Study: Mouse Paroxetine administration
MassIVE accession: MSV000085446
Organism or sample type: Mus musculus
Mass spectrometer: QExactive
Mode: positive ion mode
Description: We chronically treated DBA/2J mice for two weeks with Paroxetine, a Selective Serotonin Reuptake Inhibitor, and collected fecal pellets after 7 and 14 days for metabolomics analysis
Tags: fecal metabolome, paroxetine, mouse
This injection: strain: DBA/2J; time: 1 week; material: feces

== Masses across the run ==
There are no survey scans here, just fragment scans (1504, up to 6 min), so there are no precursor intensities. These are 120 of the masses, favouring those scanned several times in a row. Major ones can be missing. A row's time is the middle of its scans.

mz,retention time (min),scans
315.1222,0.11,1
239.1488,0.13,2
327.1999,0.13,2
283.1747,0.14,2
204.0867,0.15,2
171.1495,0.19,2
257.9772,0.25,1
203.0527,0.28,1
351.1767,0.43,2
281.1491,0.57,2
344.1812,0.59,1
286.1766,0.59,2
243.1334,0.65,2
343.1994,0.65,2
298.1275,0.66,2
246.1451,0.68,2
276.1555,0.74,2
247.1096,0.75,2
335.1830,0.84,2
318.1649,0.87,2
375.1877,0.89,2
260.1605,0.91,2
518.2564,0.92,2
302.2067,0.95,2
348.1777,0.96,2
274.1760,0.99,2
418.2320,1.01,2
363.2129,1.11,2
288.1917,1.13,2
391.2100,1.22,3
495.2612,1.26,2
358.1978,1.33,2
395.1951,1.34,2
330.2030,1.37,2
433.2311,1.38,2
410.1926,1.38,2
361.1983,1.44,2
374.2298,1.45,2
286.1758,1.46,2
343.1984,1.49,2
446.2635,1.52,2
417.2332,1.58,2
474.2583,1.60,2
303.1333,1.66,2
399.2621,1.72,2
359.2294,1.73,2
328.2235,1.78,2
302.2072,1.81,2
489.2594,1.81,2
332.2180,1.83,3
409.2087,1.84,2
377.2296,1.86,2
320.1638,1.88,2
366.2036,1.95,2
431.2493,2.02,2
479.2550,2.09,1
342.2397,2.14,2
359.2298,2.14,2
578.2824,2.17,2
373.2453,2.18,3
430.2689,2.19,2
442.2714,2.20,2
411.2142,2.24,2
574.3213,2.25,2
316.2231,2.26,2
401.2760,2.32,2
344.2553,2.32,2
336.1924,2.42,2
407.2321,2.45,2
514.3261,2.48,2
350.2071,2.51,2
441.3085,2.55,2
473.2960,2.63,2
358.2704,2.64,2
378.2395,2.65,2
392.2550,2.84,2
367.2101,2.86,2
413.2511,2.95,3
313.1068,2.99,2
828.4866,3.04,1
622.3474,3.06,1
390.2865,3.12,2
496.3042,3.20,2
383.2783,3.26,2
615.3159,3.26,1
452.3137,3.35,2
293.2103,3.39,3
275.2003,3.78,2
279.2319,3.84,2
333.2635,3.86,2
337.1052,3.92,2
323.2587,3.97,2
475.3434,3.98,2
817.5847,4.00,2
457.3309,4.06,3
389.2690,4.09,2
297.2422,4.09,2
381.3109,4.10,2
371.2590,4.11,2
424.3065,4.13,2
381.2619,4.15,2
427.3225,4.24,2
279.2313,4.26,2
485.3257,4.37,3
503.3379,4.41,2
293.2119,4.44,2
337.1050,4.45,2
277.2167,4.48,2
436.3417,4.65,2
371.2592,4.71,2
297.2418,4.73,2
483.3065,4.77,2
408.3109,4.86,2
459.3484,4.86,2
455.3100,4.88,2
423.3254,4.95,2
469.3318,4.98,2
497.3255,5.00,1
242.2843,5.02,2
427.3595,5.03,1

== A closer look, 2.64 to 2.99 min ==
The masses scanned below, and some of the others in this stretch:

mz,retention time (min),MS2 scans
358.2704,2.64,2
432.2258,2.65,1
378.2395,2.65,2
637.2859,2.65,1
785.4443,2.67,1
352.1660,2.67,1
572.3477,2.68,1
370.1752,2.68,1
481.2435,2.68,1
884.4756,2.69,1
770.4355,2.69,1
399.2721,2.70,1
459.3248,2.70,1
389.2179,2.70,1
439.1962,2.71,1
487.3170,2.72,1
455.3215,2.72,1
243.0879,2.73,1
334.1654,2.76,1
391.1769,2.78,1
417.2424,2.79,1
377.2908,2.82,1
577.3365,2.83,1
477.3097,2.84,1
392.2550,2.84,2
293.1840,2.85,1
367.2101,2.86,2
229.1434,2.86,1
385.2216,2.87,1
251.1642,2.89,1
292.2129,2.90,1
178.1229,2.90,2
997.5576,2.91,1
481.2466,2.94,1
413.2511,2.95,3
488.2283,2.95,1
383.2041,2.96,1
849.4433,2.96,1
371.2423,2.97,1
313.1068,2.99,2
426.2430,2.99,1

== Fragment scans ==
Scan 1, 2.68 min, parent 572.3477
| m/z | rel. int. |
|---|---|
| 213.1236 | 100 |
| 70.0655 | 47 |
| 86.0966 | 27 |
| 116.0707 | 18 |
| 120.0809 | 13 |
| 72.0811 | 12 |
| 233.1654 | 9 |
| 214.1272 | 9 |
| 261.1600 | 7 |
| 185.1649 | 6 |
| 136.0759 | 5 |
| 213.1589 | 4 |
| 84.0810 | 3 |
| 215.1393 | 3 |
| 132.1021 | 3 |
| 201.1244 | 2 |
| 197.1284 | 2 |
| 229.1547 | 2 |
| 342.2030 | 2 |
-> Small ions: 116.0707 C5H10NO2+, 86.0966 C5H12N+, 72.0811 C4H10N+, 70.0655 C4H8N+. Often a marker: 86.0966 (leucine or isoleucine immonium), 70.0655 (proline immonium); isomers are possible. Formula candidates: C35H46N3O4+ 0.14.

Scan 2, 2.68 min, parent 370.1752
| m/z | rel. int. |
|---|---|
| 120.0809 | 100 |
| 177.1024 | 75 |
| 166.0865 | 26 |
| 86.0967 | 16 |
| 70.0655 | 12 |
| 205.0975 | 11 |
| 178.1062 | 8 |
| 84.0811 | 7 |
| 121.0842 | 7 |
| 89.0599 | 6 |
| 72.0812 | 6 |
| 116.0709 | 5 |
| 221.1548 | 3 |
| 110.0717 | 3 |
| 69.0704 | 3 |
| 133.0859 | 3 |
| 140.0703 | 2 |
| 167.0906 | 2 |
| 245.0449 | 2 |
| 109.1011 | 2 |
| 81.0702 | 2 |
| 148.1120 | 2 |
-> Tentatively Gly-Phe-Phe, NCC(=O)NC(Cc1ccccc1)C(=O)NC(Cc1ccccc1)C(=O)O or a related isomer (C20H23N3O4, [M+H]+).
Peaks:
  205.0975 = C11H13N2O2+
  177.1024 = C10H13N2O+
  166.0865 = C9H12NO2+
  116.0709 = C5H10NO2+
  86.0967 = C5H12N+
  84.0811 = C5H10N+
  72.0812 = C4H10N+
  70.0655 = C4H8N+

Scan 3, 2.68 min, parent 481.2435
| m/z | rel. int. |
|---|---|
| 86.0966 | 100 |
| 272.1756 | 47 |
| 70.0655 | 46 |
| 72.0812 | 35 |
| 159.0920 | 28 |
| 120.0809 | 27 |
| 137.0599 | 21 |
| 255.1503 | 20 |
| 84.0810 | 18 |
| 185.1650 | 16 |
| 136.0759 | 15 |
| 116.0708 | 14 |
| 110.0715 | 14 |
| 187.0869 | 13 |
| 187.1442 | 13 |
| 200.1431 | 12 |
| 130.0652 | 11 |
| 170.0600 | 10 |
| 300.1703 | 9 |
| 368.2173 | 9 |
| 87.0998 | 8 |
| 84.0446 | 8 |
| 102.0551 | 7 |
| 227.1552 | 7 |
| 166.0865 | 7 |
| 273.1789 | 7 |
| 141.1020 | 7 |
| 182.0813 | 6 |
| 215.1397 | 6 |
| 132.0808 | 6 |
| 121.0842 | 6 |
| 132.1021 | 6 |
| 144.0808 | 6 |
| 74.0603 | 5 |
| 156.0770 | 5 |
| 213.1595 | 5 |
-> Tentatively CCC(C)C(NC(=O)C(N)Cc1c[nH]c2ccccc12)C(=O)NC(Cc1ccc(O)cc1)C(=O)O or a related isomer (C26H32N4O5, [M+H]+).
Peaks:
  300.1703 = C17H22N3O2+
  272.1756 = C16H22N3O+
  255.1503 = C16H19N2O+
  227.1552 = C15H19N2+
  215.1397 = C10H19N2O3+
  213.1595 = C11H21N2O2+
  200.1431 = C14H18N+
  187.1442 = C9H19N2O2+
  187.0869 = C11H11N2O+
  185.1650 = C10H21N2O+
  182.0813 = C9H12NO3+
  170.0600 = C11H8NO+
  166.0865 = C9H12NO2+
  159.0920 = C10H11N2+
  156.0770 = C6H10N3O2+
  144.0808 = C10H10N+
  141.1020 = C7H13N2O+
  137.0599 = C8H9O2+
  136.0759 = C8H10NO+
  132.1021 = C6H14NO2+
  132.0808 = C9H10N+
  130.0652 = C9H8N+
  116.0708 = C5H10NO2+
  110.0715 = C5H8N3+
  102.0551 = C4H8NO2+
  86.0966 = C5H12N+
  84.0810 = C5H10N+
  84.0446 = C4H6NO+
  74.0603 = C3H8NO+
  72.0812 = C4H10N+
  70.0655 = C4H8N+
Possible structures for C26H32N4O5 [M+H]+ (probability):
  9% CCC(C)C(NC(=O)C(N)Cc1c[nH]c2ccccc12)C(=O)NC(Cc1ccc(O)cc1)C(=O)O
  4% CC(C)CC(N)C(=O)NC(Cc1c[nH]c2ccccc12)C(=O)NC(Cc1ccc(O)cc1)C(=O)O
  87% other

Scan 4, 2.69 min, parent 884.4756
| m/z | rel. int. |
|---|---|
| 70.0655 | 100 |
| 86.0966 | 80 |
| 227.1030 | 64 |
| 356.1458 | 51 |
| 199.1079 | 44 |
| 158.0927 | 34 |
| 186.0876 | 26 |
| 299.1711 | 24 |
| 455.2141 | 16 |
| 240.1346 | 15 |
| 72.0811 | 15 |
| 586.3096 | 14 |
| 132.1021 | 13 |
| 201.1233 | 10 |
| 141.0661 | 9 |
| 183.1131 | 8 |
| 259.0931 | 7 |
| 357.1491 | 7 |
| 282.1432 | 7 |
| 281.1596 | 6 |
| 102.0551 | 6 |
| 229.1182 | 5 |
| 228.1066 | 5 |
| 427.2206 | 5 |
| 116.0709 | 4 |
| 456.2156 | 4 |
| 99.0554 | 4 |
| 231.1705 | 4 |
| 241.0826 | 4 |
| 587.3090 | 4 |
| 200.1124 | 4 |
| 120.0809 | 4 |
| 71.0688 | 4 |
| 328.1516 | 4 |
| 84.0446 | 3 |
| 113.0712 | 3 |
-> C39H66N9O14+; most likely C39H65N9O14 as [M+H]+. No structure assigned.
Peaks:
  282.1432 = C9H16N9O2+
  240.1346 = C11H18N3O3+
  229.1182 = C10H17N2O4+
  201.1233 = C9H17N2O3+
  199.1079 = C9H15N2O3+
  186.0876 = C7H12N3O3+
  183.1131 = C9H15N2O2+
  158.0927 = C6H12N3O2+
  141.0661 = C6H9N2O2+
  132.1021 = C6H14NO2+
  116.0709 = C5H10NO2+
  102.0551 = C4H8NO2+
  86.0966 = C5H12N+
  72.0811 = C4H10N+
  70.0655 = C4H8N+

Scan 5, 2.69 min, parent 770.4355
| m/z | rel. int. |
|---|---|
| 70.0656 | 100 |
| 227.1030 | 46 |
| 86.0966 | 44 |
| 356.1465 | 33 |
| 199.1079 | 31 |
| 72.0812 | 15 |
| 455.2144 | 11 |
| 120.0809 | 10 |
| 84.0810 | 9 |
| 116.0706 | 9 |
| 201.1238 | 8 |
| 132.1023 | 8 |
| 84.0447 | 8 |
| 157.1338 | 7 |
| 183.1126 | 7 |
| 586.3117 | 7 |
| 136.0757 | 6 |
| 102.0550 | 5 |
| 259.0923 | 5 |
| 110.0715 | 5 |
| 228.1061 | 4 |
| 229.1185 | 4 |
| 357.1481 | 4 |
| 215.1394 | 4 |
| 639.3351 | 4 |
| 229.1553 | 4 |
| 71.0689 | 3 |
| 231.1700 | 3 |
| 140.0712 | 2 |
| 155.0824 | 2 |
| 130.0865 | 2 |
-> Small ions: 132.1023 C6H14NO2+, 116.0706 C5H10NO2+, 102.0550 C4H8NO2+, 86.0966 C5H12N+, 84.0810 C5H10N+, 84.0447 C4H6NO+, 72.0812 C4H10N+, 70.0656 C4H8N+. Often a marker: 86.0966 (leucine or isoleucine immonium), 70.0656 (proline immonium); isomers are possible.

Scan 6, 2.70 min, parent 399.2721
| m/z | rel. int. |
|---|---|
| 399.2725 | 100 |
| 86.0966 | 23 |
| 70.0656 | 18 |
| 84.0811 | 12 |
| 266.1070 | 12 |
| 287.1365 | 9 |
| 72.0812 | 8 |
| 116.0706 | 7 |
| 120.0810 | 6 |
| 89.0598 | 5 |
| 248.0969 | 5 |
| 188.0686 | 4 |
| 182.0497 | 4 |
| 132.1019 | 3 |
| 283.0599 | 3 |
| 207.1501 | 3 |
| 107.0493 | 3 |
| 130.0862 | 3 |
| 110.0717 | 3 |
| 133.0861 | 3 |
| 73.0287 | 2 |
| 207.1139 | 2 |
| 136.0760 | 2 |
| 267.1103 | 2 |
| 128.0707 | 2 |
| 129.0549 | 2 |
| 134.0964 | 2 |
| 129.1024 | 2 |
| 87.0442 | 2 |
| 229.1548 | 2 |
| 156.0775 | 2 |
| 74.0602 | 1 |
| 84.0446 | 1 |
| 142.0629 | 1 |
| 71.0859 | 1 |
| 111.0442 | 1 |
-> Small ions: 134.0964 C9H12N+, 116.0706 C5H10NO2+, 89.0598 C4H9O2+, 87.0442 C4H7O2+, 86.0966 C5H12N+, 84.0811 C5H10N+, 84.0446 C4H6NO+, 74.0602 C3H8NO+, 73.0287 C3H5O2+, 72.0812 C4H10N+, 71.0859 C5H11+, 70.0656 C4H8N+. Often a marker: 89.0598 (polyethylene glycol unit), 86.0966 (leucine or isoleucine immonium), 84.0811 (lysine or pipecolate immonium); isomers are possible.

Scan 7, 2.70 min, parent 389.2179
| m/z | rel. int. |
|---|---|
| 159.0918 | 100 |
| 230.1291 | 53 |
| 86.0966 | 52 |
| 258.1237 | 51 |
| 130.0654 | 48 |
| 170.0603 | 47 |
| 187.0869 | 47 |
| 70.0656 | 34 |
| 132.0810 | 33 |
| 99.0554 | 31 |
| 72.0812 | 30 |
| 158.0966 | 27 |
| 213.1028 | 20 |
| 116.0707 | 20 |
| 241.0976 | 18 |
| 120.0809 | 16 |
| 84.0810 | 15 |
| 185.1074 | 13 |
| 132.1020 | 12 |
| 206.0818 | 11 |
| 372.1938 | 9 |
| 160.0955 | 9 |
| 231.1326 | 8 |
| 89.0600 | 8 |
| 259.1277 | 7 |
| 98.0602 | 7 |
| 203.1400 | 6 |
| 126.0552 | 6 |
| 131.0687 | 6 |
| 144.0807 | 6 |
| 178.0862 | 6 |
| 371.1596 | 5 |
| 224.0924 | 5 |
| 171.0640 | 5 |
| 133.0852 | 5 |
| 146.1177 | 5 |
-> Tentatively CC(C)CC(NC(=O)C(C)NC(=O)C(N)Cc1c[nH]c2ccccc12)C(=O)O or a related isomer (C20H28N4O4, [M+H]+).
Peaks:
  372.1938 = C20H26N3O4+ (NH3 lost)
  258.1237 = C14H16N3O2+
  241.0976 = C14H13N2O2+
  230.1291 = C13H16N3O+
  224.0924 = C11H14NO4+
  213.1028 = C13H13N2O+
  206.0818 = C11H12NO3+
  203.1400 = C9H19N2O3+
  187.0869 = C11H11N2O+
  185.1074 = C12H13N2+
  178.0862 = C10H12NO2+
  170.0603 = C11H8NO+
  159.0918 = C10H11N2+
  158.0966 = C11H12N+
  146.1177 = C7H16NO2+
  144.0807 = C10H10N+
  132.1020 = C6H14NO2+
  132.0810 = C9H10N+
  130.0654 = C9H8N+
  126.0552 = C6H8NO2+
  116.0707 = C5H10NO2+
  99.0554 = C4H7N2O+
  98.0602 = C5H8NO+
  86.0966 = C5H12N+
  84.0810 = C5H10N+
  72.0812 = C4H10N+
  70.0656 = C4H8N+
Possible structures for C20H28N4O4 [M+H]+ (probability):
  15% CC(C)CC(NC(=O)C(C)NC(=O)C(N)Cc1c[nH]c2ccccc12)C(=O)O
  8% CCC(C)C(NC(=O)C(C)NC(=O)C(N)Cc1c[nH]c2ccccc12)C(=O)O
  77% other

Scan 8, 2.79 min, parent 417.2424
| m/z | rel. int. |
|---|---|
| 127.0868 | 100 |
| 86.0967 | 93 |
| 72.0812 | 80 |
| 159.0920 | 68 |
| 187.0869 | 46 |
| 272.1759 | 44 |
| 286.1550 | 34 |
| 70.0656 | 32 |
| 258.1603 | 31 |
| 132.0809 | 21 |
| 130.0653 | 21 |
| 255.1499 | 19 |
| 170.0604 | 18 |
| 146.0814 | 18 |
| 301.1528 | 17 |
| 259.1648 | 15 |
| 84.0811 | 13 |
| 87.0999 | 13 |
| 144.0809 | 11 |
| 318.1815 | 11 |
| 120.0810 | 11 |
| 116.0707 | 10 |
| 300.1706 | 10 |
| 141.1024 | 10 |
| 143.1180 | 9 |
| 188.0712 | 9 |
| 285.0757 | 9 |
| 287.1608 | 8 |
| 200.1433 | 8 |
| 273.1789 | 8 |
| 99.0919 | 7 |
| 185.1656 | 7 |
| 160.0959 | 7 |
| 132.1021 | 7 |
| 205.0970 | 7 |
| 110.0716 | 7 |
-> Small ions: 159.0920 C10H11N2+, 146.0814 C6H12NO3+, 144.0809 C10H10N+, 132.0809 C9H10N+, 130.0653 C9H8N+, 116.0707 C5H10NO2+, 99.0919 C5H11N2+, 86.0967 C5H12N+, 84.0811 C5H10N+, 72.0812 C4H10N+, 70.0656 C4H8N+. Often a marker: 159.0920 (tryptophan immonium), 130.0653 (indole methylene), 86.0967 (leucine or isoleucine immonium); isomers are possible.

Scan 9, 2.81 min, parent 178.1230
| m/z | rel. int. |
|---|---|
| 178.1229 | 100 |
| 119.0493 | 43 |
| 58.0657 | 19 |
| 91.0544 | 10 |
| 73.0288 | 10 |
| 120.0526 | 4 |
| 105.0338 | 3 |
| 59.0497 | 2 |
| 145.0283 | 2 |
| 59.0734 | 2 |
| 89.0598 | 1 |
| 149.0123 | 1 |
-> Tentatively trimethyl(phenacyl)azanium, C[N+](C)(C)CC(=O)c1ccccc1 (C11H16NO, [M]+).
Peaks:
  178.1229 = precursor
  119.0493 = C8H7O+ (C3H9N lost)
  105.0338 = C7H5O+ (C4H11N lost)
  91.0544 = C7H7+ (C4H9NO lost)
  59.0497 = C3H7O+
  58.0657 = C3H8N+
Possible structures for C11H16NO [M]+ (probability):
  55% trimethyl(phenacyl)azanium, C[N+](C)(C)CC(=O)c1ccccc1
  45% other

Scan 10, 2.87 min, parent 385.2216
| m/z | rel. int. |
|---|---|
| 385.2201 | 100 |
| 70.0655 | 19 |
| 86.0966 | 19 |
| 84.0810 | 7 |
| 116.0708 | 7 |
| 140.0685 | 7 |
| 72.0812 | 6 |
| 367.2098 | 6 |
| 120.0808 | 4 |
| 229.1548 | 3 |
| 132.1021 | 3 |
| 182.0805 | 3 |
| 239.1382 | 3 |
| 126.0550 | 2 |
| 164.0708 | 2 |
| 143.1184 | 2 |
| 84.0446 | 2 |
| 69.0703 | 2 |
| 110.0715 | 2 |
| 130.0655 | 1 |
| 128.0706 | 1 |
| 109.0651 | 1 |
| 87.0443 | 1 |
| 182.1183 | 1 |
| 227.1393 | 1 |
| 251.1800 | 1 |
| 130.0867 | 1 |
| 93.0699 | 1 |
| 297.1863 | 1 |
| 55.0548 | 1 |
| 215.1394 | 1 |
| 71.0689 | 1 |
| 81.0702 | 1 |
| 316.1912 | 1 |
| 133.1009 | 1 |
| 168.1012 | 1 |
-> Losses from the precursor: H2O to 367.2098. Small ions: 143.1184 C7H15N2O+, 130.0655 C9H8N+, 116.0708 C5H10NO2+, 109.0651 C7H9O+, 87.0443 C4H7O2+, 86.0966 C5H12N+, 84.0810 C5H10N+, 84.0446 C4H6NO+, 72.0812 C4H10N+, 70.0655 C4H8N+, 69.0703 C5H9+. Often a marker: 86.0966 (leucine or isoleucine immonium), 84.0810 (lysine or pipecolate immonium), 70.0655 (proline immonium); isomers are possible.

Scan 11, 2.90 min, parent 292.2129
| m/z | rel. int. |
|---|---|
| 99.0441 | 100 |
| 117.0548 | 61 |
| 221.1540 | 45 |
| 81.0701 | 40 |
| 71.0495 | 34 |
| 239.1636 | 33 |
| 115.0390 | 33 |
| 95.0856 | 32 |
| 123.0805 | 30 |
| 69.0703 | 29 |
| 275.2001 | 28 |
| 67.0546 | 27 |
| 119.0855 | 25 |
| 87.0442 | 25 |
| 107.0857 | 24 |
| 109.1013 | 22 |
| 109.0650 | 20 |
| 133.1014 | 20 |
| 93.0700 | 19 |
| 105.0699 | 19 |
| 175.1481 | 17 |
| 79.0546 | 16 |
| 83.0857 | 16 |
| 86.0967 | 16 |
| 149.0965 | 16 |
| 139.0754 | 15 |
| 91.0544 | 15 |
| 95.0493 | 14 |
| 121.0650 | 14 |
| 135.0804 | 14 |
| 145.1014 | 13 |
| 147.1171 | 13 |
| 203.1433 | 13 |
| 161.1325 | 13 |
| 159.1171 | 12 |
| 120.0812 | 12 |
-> A weak lead: FA 14:1;O3, C14H26O5, [M+NH4]+.
Peaks:
  239.1636 = C14H23O3+ (2 H2O + NH3 lost)
  221.1540 = C14H21O2+
  203.1433 = C14H19O+
  175.1481 = C13H19+
  161.1325 = C12H17+
  159.1171 = C12H15+
  149.0965 = C10H13O+
  147.1171 = C11H15+
  145.1014 = C11H13+
  139.0754 = C8H11O2+
  135.0804 = C9H11O+
  133.1014 = C10H13+
  123.0805 = C8H11O+
  121.0650 = C8H9O+
  119.0855 = C9H11+
  117.0548 = C5H9O3+
  115.0390 = C5H7O3+
  109.1013 = C8H13+
  109.0650 = C7H9O+
  107.0857 = C8H11+
  105.0699 = C8H9+
  99.0441 = C5H7O2+
  95.0856 = C7H11+
  95.0493 = C6H7O+
  93.0700 = C7H9+
  91.0544 = C7H7+
  87.0442 = C4H7O2+
  83.0857 = C6H11+
  81.0701 = C6H9+
  79.0546 = C6H7+
  71.0495 = C4H7O+
  69.0703 = C5H9+
  67.0546 = C5H7+

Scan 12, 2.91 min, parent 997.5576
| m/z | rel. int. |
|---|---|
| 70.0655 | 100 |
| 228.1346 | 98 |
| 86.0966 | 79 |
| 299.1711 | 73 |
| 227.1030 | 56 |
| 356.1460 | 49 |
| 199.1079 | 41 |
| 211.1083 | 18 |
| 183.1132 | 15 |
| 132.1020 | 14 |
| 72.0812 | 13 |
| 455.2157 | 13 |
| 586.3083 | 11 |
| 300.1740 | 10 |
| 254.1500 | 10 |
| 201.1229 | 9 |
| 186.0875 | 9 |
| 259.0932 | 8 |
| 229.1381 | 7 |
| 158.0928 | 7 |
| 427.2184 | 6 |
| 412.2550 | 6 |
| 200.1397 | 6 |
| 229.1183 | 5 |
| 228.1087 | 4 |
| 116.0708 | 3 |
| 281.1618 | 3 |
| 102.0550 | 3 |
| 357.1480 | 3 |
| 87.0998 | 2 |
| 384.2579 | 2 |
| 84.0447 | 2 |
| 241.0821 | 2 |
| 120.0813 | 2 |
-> Small ions: 86.0966 C5H12N+, 72.0812 C4H10N+, 70.0655 C4H8N+. Often a marker: 86.0966 (leucine or isoleucine immonium), 70.0655 (proline immonium); isomers are possible.

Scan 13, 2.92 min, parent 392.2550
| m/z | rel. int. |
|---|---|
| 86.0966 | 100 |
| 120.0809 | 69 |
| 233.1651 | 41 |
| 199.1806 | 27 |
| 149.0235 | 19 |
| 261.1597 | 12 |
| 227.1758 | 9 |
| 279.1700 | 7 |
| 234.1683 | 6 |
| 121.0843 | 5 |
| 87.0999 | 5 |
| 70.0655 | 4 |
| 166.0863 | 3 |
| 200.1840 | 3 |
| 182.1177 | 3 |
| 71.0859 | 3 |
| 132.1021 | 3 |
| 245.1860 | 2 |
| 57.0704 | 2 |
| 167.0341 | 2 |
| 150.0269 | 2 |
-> C21H34N3O4+; most likely C21H33N3O4 as [M+H]+. No structure assigned.
Peaks:
  279.1700 = C15H23N2O3+
  261.1597 = C15H21N2O2+
  233.1651 = C14H21N2O+
  227.1758 = C12H23N2O2+
  199.1806 = C11H23N2O+
  149.0235 = C8H5O3+
  86.0966 = C5H12N+
Possible structures for C21H33N3O4 [M+H]+ (probability):
  14% Leu-Leu-Phe, CC(C)CC(N)C(=O)NC(CC(C)C)C(=O)NC(Cc1ccccc1)C(=O)O
  5% Ile-Leu-Phe, CCC(C)C(N)C(=O)NC(CC(C)C)C(=O)NC(Cc1ccccc1)C(=O)O
  4% Ile-Ile-Phe, CCC(C)C(N)C(=O)NC(C(=O)NC(Cc1ccccc1)C(=O)O)C(C)CC
  3% Leu-Ile-Phe, CCC(C)C(NC(=O)C(N)CC(C)C)C(=O)NC(Cc1ccccc1)C(=O)O
  74% other

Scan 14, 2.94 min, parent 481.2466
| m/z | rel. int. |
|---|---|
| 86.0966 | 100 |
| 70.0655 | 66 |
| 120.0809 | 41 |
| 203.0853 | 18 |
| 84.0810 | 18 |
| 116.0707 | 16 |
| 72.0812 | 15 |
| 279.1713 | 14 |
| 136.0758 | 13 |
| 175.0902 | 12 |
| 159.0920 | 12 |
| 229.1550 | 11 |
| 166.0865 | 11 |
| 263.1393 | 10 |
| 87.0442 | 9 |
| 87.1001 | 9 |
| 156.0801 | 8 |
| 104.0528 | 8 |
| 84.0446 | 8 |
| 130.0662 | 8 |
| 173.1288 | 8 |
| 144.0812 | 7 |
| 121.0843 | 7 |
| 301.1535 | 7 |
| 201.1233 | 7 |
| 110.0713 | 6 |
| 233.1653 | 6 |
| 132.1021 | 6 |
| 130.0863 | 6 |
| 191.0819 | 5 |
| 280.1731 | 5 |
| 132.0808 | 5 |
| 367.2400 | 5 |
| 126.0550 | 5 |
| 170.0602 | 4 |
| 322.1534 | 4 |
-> Small ions: 159.0920 C10H11N2+, 156.0801 C11H10N+, 144.0812 C10H10N+, 132.0808 C9H10N+, 130.0662 C9H8N+, 116.0707 C5H10NO2+, 87.0442 C4H7O2+, 86.0966 C5H12N+, 84.0810 C5H10N+, 84.0446 C4H6NO+, 72.0812 C4H10N+, 70.0655 C4H8N+. Often a marker: 86.0966 (leucine or isoleucine immonium), 84.0810 (lysine or pipecolate immonium), 70.0655 (proline immonium); isomers are possible.

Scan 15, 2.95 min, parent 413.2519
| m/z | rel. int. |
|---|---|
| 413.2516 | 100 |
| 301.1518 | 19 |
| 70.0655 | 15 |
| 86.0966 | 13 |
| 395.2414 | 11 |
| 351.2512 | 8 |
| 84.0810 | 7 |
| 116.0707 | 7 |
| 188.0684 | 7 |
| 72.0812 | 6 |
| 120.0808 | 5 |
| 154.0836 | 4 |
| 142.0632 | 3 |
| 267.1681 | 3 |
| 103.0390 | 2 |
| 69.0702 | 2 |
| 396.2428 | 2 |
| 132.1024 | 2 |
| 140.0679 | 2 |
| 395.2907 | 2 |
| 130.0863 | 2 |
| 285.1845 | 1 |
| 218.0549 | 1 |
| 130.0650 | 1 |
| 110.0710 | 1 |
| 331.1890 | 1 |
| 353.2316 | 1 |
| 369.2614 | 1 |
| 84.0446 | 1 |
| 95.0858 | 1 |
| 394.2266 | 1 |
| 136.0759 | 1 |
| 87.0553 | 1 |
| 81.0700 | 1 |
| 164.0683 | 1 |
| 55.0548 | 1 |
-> Losses from the precursor: H2O to 395.2414. Small ions: 132.1024 C6H14NO2+, 130.0650 C9H8N+, 116.0707 C5H10NO2+, 103.0390 C4H7O3+, 86.0966 C5H12N+, 84.0810 C5H10N+, 72.0812 C4H10N+, 70.0655 C4H8N+, 69.0702 C5H9+. Often a marker: 86.0966 (leucine or isoleucine immonium), 84.0810 (lysine or pipecolate immonium), 70.0655 (proline immonium); isomers are possible.

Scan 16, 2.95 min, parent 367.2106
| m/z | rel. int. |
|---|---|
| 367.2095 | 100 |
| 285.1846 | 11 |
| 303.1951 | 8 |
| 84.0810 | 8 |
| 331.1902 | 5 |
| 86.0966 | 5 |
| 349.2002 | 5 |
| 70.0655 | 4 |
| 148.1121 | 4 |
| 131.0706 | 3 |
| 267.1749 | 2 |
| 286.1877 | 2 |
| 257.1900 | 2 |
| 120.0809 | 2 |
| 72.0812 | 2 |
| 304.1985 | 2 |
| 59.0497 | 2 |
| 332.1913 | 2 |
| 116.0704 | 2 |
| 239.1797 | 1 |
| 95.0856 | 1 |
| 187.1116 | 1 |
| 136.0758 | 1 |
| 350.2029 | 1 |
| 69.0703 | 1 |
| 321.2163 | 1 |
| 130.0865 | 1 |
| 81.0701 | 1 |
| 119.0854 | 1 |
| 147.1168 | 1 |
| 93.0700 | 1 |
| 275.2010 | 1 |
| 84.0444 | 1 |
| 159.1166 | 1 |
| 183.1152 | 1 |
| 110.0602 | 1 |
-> Losses from the precursor: H2O to 349.2002, 2 H2O to 331.1902, CH2O2 + H2O to 303.1951. Small ions: 159.1166 C12H15+, 148.1121 C10H14N+, 147.1168 C11H15+, 131.0706 C6H11O3+, 119.0854 C9H11+, 116.0704 C5H10NO2+, 95.0856 C7H11+, 93.0700 C7H9+, 86.0966 C5H12N+, 84.0810 C5H10N+, 84.0444 C4H6NO+, 81.0701 C6H9+, 72.0812 C4H10N+, 70.0655 C4H8N+, 69.0703 C5H9+, 59.0497 C3H7O+. Often a marker: 86.0966 (leucine or isoleucine immonium), 84.0810 (lysine or pipecolate immonium), 70.0655 (proline immonium); isomers are possible.

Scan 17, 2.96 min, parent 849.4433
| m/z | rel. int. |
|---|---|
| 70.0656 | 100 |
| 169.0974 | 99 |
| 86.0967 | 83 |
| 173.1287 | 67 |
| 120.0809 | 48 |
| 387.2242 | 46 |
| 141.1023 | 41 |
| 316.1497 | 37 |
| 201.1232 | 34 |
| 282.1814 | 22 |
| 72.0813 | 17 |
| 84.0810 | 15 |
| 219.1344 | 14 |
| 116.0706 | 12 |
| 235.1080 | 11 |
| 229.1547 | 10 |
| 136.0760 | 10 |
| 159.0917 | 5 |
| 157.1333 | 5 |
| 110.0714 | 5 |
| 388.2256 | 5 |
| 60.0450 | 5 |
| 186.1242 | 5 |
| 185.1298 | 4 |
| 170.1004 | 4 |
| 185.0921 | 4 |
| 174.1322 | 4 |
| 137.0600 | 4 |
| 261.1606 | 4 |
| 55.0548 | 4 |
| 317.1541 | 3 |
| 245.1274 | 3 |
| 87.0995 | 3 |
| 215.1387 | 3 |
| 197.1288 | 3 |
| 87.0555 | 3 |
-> Small ions: 159.0917 C10H11N2+, 116.0706 C5H10NO2+, 86.0967 C5H12N+, 84.0810 C5H10N+, 72.0813 C4H10N+, 70.0656 C4H8N+. Often a marker: 86.0967 (leucine or isoleucine immonium), 70.0656 (proline immonium); isomers are possible.

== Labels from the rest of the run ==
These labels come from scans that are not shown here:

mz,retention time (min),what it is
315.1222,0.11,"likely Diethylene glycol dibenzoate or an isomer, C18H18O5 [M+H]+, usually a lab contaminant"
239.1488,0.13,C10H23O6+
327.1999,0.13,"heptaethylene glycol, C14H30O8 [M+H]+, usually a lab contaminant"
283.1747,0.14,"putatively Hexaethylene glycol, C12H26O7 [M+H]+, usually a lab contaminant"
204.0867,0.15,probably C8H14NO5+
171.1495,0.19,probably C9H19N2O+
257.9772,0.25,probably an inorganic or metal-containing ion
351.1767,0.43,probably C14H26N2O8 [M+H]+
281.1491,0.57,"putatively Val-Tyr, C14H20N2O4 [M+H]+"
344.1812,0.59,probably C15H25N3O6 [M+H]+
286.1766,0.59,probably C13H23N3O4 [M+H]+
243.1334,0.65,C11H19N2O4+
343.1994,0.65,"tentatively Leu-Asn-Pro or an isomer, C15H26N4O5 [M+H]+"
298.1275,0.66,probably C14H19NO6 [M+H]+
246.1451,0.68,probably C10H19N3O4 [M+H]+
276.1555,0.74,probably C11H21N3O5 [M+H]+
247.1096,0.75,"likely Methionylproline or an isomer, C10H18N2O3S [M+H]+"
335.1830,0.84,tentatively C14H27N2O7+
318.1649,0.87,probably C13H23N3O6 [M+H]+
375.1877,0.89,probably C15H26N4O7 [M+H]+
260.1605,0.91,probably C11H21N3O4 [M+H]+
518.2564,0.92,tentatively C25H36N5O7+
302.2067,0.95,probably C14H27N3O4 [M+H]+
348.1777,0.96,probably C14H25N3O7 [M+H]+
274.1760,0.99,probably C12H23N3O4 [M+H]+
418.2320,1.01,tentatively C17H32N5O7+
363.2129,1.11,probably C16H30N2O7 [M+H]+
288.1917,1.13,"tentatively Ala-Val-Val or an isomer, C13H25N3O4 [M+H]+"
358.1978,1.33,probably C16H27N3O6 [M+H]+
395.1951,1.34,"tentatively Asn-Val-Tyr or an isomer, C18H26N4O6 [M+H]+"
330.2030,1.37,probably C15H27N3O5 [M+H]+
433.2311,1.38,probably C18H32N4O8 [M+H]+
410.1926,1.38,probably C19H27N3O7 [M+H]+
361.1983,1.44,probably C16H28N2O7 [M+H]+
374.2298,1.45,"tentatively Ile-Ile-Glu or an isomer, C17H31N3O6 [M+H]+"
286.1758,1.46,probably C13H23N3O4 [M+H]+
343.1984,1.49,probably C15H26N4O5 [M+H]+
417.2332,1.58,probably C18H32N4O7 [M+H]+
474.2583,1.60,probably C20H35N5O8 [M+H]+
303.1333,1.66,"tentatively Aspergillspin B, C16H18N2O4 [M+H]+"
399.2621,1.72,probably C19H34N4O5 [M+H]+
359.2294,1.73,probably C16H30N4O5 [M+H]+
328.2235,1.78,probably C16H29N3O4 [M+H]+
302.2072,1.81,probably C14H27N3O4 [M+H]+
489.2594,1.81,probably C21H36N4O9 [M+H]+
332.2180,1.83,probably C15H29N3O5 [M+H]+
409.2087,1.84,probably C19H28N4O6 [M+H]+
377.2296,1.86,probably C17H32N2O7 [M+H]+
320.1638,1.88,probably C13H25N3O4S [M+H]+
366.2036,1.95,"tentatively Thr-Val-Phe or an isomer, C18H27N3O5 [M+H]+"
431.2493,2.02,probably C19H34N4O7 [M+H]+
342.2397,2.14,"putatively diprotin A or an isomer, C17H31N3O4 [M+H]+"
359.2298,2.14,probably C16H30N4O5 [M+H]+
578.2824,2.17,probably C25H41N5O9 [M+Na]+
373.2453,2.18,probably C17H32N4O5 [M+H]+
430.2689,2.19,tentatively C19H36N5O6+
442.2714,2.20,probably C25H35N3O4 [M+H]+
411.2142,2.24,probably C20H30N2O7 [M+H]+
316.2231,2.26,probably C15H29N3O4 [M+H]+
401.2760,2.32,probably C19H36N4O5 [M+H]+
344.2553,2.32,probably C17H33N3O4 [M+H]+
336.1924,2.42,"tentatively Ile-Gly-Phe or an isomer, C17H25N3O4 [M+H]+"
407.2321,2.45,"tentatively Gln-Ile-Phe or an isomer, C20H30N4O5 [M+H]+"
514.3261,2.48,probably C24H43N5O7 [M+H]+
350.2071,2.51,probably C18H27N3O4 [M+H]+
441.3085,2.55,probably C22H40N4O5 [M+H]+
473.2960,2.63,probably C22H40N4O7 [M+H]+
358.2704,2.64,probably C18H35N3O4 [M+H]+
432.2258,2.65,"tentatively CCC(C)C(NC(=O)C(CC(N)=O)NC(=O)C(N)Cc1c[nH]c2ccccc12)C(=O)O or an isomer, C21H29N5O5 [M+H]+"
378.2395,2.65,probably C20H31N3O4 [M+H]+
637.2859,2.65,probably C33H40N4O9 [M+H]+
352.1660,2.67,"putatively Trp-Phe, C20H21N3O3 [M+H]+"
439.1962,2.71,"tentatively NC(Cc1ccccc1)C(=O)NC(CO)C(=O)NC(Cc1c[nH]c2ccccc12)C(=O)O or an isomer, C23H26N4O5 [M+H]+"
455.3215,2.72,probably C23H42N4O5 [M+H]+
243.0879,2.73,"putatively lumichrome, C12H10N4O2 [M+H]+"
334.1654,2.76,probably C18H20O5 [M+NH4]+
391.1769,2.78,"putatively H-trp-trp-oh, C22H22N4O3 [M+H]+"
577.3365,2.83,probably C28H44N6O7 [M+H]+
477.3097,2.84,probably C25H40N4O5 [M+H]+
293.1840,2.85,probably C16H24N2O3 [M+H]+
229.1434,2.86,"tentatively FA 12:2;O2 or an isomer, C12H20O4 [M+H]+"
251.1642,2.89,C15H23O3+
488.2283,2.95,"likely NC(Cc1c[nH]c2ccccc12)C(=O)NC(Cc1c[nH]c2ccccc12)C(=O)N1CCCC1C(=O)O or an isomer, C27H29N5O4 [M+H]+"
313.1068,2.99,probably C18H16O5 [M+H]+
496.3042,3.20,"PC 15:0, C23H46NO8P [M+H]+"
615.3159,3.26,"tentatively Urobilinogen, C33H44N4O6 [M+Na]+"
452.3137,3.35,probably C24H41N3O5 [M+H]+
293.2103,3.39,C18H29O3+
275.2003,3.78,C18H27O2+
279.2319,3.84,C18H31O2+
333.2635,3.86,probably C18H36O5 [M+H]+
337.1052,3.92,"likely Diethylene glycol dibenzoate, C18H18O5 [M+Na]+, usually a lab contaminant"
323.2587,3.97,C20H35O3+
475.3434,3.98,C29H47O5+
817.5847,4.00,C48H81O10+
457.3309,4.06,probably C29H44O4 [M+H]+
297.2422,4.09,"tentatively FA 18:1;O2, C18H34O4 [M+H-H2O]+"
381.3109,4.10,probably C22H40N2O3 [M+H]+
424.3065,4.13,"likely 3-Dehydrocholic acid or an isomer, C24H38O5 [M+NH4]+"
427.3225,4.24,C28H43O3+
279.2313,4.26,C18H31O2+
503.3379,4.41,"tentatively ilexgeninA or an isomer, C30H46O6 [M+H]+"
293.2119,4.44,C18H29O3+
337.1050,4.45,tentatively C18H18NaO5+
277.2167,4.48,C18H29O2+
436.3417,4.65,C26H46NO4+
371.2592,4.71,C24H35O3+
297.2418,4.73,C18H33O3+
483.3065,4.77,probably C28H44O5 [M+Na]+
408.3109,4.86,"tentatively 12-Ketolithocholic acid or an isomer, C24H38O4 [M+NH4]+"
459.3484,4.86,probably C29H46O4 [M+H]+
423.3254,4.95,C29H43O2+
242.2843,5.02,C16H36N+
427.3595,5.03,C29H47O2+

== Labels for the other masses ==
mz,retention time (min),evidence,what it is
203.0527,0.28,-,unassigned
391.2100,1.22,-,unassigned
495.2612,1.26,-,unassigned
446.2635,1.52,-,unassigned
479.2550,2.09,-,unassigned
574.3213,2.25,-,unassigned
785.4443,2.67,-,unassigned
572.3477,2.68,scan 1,unassigned
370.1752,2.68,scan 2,"tentatively Gly-Phe-Phe or an isomer, C20H23N3O4 [M+H]+"
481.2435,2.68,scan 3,"tentatively CCC(C)C(NC(=O)C(N)Cc1c[nH]c2ccccc12)C(=O)NC(Cc1ccc(O)cc1)C(=O)O or an isomer, C26H32N4O5 [M+H]+"
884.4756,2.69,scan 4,probably C39H65N9O14 [M+H]+
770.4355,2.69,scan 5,unassigned
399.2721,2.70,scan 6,unassigned
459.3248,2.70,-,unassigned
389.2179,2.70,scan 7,"tentatively CC(C)CC(NC(=O)C(C)NC(=O)C(N)Cc1c[nH]c2ccccc12)C(=O)O or an isomer, C20H28N4O4 [M+H]+"
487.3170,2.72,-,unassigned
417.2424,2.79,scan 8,unassigned
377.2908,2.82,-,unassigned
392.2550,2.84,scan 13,probably C21H33N3O4 [M+H]+
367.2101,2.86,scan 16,unassigned
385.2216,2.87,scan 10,unassigned
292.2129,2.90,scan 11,"tentatively FA 14:1;O3, C14H26O5 [M+NH4]+"
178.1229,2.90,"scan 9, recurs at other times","tentatively trimethyl(phenacyl)azanium, C11H16NO [M]+ (perhaps background, or a peak's tail)"
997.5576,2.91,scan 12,unassigned
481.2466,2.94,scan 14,unassigned
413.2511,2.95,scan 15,unassigned
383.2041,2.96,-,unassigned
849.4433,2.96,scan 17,unassigned
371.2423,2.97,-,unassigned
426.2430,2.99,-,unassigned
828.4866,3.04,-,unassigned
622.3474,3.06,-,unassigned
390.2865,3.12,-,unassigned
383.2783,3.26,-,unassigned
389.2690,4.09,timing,probably [M+H-H2O]+ of the molecule that gives 424.3065 (likely 3-Dehydrocholic acid or an isomer)
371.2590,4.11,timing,probably [M+H-2H2O]+ of the molecule that gives 424.3065 (likely 3-Dehydrocholic acid or an isomer)
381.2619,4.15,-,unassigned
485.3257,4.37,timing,probably [M+H-H2O]+ of the molecule that gives 503.3379 (tentatively ilexgeninA or an isomer)
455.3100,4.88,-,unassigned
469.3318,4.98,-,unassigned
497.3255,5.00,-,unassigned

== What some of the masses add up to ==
- At 4.13 min, 3 masses probably come from one molecule, likely 3-Dehydrocholic acid or an isomer (C24H38O5): 424.3065 [M+NH4]+, 389.2690 [M+H-H2O]+ and 371.2590 [M+H-2H2O]+.
- At 4.41 min, 2 masses probably come from one molecule, tentatively ilexgeninA or an isomer (C30H46O6): 503.3379 [M+H]+ and 485.3257 [M+H-H2O]+.